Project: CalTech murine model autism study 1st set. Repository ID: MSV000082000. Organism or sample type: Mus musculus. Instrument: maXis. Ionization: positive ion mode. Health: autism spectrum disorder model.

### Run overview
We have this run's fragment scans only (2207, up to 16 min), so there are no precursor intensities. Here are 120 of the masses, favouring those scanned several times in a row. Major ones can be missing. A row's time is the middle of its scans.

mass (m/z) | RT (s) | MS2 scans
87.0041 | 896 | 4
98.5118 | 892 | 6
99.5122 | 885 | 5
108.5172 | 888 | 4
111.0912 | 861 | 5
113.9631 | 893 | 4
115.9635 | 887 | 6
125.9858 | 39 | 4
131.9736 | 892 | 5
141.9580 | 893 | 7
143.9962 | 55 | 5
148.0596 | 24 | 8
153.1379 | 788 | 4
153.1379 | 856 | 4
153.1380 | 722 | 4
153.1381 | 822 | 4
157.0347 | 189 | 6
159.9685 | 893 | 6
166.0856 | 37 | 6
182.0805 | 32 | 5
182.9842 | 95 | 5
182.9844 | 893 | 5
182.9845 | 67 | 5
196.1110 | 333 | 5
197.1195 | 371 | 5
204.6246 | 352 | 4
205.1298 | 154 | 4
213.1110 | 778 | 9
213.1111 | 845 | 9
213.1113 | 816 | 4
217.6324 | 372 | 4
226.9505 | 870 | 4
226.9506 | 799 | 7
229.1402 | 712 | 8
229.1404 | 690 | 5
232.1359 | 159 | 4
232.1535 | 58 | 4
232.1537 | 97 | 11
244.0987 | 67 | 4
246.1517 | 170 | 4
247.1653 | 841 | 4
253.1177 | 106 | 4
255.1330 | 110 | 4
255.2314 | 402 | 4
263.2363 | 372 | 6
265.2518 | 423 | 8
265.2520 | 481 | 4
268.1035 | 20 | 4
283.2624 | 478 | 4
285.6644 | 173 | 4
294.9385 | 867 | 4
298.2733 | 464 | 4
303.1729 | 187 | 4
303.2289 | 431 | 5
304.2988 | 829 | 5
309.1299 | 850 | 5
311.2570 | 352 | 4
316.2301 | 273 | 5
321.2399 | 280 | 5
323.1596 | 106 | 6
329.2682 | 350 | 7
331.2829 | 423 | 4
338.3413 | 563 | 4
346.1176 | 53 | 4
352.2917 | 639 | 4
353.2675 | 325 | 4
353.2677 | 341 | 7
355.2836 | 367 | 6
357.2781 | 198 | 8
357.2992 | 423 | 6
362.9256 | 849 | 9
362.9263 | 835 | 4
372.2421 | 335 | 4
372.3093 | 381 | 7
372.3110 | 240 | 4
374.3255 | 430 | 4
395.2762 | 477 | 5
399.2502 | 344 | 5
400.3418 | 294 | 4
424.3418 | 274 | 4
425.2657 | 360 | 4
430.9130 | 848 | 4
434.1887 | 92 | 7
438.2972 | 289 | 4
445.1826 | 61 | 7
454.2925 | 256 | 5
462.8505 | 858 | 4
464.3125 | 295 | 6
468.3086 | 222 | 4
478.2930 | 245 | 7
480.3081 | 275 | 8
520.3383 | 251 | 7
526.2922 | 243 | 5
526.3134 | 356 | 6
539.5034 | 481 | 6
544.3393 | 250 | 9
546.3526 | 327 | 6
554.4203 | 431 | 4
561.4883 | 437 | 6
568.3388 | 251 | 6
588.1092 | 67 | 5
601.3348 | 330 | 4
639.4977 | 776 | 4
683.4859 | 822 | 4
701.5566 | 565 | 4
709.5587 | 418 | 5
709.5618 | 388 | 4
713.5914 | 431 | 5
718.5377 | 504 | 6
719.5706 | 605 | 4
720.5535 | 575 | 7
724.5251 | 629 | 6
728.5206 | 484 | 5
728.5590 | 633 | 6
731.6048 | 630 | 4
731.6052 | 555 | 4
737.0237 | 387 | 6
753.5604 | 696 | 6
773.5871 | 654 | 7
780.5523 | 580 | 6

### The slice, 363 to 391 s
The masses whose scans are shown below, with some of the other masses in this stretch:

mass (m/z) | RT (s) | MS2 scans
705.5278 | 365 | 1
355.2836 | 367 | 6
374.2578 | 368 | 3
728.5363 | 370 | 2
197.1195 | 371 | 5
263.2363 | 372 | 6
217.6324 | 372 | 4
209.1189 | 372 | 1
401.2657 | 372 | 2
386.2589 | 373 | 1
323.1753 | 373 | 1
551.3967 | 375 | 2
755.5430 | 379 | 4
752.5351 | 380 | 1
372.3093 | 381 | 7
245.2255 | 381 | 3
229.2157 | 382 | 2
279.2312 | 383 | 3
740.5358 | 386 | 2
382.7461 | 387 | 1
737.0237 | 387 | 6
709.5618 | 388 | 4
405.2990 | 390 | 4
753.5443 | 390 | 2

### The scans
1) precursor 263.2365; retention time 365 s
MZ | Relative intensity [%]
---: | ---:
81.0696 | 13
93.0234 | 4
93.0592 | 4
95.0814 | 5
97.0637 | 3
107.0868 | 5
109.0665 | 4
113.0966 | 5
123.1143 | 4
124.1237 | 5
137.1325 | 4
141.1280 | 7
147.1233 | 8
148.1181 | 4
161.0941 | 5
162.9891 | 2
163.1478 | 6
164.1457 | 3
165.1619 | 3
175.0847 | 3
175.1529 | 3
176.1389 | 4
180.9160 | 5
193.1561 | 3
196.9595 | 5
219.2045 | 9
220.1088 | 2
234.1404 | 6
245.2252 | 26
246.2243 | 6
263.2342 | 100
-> The ion is C18H31O+. Possibly formed in the source.

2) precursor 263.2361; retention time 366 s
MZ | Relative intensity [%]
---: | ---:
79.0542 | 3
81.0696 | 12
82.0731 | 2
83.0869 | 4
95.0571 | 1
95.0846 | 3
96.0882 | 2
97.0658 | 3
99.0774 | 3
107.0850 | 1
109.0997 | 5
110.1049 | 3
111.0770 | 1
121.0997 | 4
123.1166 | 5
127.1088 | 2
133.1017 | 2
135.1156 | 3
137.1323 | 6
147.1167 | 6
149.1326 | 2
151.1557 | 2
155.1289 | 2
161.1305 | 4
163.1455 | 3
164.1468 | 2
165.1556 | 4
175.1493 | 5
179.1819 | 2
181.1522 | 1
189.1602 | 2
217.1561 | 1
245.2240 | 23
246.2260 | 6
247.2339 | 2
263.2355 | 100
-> The ion is C18H31O+. Possibly formed in the source.
Peak formulas, by exact mass:
- 79.0542 = C6H7+
- 81.0696 = C6H9+
- 95.0846 = C7H11+
- 107.0850 = C8H11+
- 109.0997 = C8H13+
- 121.0997 = C9H13+
- 123.1166 = C9H15+
- 133.1017 = C10H13+
- 135.1156 = C10H15+
- 137.1323 = C10H17+
- 147.1167 = C11H15+
- 149.1326 = C11H17+
- 245.2240 = C18H29+ loss of H2O
- 263.2355 = precursor

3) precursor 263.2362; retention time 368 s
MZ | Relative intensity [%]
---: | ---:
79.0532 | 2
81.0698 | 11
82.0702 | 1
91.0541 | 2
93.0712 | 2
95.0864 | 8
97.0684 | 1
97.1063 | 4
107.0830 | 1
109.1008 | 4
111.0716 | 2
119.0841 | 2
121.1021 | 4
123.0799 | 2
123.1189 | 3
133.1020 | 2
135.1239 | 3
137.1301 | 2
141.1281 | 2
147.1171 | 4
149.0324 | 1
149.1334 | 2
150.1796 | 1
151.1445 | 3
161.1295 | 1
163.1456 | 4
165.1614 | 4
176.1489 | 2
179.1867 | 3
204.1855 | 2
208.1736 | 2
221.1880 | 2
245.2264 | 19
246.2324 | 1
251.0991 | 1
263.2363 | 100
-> The ion is C18H31O+. A better scan would help confirm this.
Peak formulas, by exact mass:
- 79.0532 = C6H7+
- 81.0698 = C6H9+
- 91.0541 = C7H7+
- 109.1008 = C8H13+
- 119.0841 = C9H11+
- 123.0799 = C8H11O+
- 147.1171 = C11H15+
- 221.1880 = C15H25O+ loss of C3H6
- 245.2264 = C18H29+ loss of H2O
- 263.2363 = precursor

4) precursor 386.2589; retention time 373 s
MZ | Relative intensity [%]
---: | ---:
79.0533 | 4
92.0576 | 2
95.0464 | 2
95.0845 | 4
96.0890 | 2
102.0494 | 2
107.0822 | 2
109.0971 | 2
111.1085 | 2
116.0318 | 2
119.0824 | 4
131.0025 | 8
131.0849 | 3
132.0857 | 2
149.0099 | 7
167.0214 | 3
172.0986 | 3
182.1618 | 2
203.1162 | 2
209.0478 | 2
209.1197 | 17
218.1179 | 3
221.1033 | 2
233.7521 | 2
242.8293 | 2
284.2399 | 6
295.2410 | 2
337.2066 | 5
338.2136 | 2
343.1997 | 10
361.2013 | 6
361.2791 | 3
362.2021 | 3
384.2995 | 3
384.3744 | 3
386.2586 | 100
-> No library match. Formula: undetermined. Fragments with one fitting formula: 131.0849 C10H11+, 95.0845 C7H11+, 79.0533 C6H7+.

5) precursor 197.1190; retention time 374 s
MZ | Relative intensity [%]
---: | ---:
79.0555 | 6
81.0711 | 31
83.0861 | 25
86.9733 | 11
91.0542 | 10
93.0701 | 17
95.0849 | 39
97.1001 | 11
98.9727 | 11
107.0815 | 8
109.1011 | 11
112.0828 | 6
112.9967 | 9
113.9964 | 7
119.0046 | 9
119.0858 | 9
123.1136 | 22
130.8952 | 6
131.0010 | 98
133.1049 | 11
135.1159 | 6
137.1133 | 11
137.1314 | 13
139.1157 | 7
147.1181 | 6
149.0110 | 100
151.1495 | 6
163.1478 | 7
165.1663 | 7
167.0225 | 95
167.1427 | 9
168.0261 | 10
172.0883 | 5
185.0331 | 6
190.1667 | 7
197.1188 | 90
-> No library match. Formula: undetermined. Fragments with one fitting formula: 119.0858 C9H11+, 109.1011 C8H13+, 93.0701 C7H9+, 91.0542 C7H7+, 83.0861 C6H11+.

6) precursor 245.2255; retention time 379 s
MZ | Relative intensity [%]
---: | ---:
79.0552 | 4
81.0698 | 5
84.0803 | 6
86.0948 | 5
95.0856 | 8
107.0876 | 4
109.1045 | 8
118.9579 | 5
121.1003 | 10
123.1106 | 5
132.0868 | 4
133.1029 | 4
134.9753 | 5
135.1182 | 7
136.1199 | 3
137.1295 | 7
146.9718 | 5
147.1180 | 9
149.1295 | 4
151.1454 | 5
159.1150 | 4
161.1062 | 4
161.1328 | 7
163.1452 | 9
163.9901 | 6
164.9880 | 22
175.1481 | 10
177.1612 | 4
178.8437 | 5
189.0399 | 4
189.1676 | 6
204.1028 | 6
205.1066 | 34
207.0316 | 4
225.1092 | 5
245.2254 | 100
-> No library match. Formula: undetermined. Fragments with one fitting formula: 161.1328 C12H17+, 121.1003 C9H13+, 95.0856 C7H11+, 81.0698 C6H9+.

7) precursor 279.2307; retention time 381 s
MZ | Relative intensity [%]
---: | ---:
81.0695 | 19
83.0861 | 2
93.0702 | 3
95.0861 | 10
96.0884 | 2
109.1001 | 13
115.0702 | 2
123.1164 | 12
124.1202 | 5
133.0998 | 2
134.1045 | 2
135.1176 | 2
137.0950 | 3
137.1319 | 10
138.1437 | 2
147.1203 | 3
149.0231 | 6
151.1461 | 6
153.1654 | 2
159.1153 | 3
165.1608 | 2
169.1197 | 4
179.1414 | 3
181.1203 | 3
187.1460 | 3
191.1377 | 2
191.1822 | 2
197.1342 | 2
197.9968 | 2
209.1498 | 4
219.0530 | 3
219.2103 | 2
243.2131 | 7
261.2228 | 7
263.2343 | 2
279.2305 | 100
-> The ion is C18H31O2+.
Peak formulas, by exact mass:
- 81.0695 = C6H9+
- 83.0861 = C6H11+
- 93.0702 = C7H9+
- 95.0861 = C7H11+
- 109.1001 = C8H13+
- 123.1164 = C9H15+
- 133.0998 = C10H13+
- 137.0950 = C9H13O+
- 137.1319 = C10H17+
- 179.1414 = C12H19O+
- 219.2103 = C16H27+ loss of C2H4O2
- 279.2305 = precursor

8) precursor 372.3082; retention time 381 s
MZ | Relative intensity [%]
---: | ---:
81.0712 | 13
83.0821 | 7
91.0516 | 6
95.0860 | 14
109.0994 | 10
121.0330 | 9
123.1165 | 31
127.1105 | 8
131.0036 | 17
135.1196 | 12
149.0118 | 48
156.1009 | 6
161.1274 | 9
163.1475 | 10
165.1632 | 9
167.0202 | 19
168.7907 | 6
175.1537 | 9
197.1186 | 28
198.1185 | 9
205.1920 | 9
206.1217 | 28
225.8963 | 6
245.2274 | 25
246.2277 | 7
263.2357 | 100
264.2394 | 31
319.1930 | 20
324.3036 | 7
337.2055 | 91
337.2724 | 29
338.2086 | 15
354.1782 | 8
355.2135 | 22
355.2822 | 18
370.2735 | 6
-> Ion C21H42NO4+, likely [M+NH4]+ of C21H38O4; structure open.

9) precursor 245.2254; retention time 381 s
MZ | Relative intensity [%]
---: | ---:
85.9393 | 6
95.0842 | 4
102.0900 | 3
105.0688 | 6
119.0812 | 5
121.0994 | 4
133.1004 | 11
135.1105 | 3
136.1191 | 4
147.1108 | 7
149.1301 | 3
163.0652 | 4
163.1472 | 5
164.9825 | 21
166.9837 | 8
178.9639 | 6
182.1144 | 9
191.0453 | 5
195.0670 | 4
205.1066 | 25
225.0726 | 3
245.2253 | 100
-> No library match. Formula: undetermined. Fragments with one fitting formula: 163.1472 C12H19+, 133.1004 C10H13+, 105.0688 C8H9+.

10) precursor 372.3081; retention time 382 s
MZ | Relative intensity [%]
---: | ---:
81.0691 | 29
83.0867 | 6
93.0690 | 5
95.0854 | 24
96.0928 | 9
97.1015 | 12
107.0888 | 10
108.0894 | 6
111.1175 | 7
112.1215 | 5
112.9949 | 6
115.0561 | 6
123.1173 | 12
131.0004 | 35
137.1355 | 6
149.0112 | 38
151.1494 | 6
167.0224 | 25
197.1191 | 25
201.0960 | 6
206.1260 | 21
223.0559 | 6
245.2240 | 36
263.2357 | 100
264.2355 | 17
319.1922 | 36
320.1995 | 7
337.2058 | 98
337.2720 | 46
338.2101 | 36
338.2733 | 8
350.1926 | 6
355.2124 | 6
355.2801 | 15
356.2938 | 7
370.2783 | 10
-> Ion C21H42NO4+, likely [M+NH4]+ of C21H38O4; structure open.

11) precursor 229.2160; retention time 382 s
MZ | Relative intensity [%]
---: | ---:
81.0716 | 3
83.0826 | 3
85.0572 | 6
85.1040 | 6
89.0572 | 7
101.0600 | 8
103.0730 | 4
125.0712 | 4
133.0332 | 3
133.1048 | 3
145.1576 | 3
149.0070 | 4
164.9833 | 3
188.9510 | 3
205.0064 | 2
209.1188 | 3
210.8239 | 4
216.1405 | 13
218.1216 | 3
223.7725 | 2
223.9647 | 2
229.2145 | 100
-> Best ion formula, uncertain: C14H29O2+. A better scan would help confirm this.

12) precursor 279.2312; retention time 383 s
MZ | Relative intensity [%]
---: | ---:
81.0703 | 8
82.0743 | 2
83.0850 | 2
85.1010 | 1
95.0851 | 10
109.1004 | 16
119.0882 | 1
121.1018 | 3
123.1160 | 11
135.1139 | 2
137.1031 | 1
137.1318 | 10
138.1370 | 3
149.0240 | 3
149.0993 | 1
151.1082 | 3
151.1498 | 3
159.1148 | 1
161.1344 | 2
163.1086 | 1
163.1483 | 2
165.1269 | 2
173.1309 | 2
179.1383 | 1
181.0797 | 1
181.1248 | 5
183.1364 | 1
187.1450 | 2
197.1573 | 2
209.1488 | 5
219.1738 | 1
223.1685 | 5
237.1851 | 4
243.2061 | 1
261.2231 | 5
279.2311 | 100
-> Probably FA 18:3, C18H30O2, as [M+H]+.
Peak formulas, by exact mass:
- 81.0703 = C6H9+
- 83.0850 = C6H11+
- 85.1010 = C6H13+
- 95.0851 = C7H11+
- 109.1004 = C8H13+
- 123.1160 = C9H15+
- 137.1318 = C10H17+
- 163.1483 = C12H19+
- 165.1269 = C11H17O+
- 183.1364 = C11H19O2+ loss of C7H12
- 219.1738 = C15H23O+ loss of C3H8O
- 223.1685 = C14H23O2+ loss of C4H8
- 237.1851 = C15H25O2+ loss of C3H6
- 279.2311 = precursor

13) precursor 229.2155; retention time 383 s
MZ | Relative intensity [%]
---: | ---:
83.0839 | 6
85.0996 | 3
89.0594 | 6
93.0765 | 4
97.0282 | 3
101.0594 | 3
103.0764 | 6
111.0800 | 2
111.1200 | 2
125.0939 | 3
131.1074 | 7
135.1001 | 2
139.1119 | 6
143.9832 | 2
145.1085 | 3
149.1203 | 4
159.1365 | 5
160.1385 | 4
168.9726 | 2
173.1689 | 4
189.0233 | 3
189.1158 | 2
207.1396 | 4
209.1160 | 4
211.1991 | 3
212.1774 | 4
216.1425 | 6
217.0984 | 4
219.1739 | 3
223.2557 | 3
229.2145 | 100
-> Best ion formula, uncertain: C14H29O2+. A better scan would help confirm this.

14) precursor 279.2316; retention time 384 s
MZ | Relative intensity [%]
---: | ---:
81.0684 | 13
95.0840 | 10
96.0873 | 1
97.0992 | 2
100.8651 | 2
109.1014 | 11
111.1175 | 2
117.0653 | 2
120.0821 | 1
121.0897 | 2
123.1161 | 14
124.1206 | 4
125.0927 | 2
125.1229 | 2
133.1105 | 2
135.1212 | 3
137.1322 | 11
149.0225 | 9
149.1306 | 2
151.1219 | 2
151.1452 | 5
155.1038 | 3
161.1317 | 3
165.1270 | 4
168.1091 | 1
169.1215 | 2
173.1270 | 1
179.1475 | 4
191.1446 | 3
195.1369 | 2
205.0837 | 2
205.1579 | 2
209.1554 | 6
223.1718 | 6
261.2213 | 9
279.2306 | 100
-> The ion is C18H31O2+. Class: Fatty Acyls.
Peak formulas, by exact mass:
- 81.0684 = C6H9+
- 95.0840 = C7H11+
- 109.1014 = C8H13+
- 111.1175 = C8H15+
- 123.1161 = C9H15+
- 137.1322 = C10H17+
- 161.1317 = C12H17+
- 165.1270 = C11H17O+
- 169.1215 = C10H17O2+
- 195.1369 = C12H19O2+ loss of C6H12
- 205.1579 = C14H21O+ loss of C4H10O
- 261.2213 = C18H29O+ loss of H2O
- 279.2306 = precursor

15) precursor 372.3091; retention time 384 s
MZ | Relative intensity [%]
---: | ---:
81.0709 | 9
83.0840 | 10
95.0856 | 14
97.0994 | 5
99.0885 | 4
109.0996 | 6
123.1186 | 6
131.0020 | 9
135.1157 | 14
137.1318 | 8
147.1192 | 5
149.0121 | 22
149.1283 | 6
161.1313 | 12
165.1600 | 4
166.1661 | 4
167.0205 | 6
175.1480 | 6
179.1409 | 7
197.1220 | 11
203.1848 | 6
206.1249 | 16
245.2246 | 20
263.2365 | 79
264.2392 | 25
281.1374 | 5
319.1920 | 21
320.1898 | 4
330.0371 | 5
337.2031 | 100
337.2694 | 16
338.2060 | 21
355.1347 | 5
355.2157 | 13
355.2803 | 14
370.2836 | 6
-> Best ion formula, uncertain: C21H42NO4+. This ion alone may not settle the call. Some main peaks are unassigned, so the spectrum may be mixed.

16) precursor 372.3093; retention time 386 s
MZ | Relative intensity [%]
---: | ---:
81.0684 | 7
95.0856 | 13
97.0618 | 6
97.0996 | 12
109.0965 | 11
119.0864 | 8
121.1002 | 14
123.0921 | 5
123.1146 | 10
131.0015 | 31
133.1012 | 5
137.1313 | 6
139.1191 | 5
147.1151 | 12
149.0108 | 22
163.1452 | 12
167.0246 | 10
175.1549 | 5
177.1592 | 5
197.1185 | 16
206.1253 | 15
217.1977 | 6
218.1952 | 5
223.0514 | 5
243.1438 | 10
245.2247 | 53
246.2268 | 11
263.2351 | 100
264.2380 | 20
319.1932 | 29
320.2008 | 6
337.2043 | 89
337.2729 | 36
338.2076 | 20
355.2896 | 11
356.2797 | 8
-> Best ion formula, uncertain: C21H42NO4+. This ion alone may not settle the call.

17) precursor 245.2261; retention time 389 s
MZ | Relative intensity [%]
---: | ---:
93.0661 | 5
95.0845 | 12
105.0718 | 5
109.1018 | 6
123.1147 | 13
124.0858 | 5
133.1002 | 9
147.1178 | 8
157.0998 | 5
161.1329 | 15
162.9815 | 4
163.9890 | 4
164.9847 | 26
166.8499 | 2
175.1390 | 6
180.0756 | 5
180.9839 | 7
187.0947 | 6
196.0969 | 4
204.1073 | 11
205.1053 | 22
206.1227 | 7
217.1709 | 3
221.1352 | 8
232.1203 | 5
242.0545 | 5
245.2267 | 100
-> Best ion formula, uncertain: C18H29+. The call may need more than this one scan.

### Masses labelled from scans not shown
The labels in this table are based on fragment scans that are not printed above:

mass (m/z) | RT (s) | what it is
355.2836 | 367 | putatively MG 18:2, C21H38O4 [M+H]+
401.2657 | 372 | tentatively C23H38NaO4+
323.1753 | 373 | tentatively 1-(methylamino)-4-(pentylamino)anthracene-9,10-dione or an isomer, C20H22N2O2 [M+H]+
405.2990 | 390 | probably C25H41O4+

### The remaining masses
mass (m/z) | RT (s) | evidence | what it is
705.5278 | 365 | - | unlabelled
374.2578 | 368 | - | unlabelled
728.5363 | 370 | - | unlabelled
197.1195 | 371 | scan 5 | unlabelled
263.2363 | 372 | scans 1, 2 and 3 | probably C18H31O+
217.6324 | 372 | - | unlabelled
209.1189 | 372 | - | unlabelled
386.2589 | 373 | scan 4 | unlabelled
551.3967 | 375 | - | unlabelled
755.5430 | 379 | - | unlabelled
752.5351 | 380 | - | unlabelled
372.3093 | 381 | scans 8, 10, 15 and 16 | probably C21H38O4 [M+NH4]+
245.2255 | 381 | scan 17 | tentatively C18H29+
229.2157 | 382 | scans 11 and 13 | tentatively C14H29O2+
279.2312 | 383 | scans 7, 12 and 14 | likely FA 18:3, C18H30O2 [M+H]+
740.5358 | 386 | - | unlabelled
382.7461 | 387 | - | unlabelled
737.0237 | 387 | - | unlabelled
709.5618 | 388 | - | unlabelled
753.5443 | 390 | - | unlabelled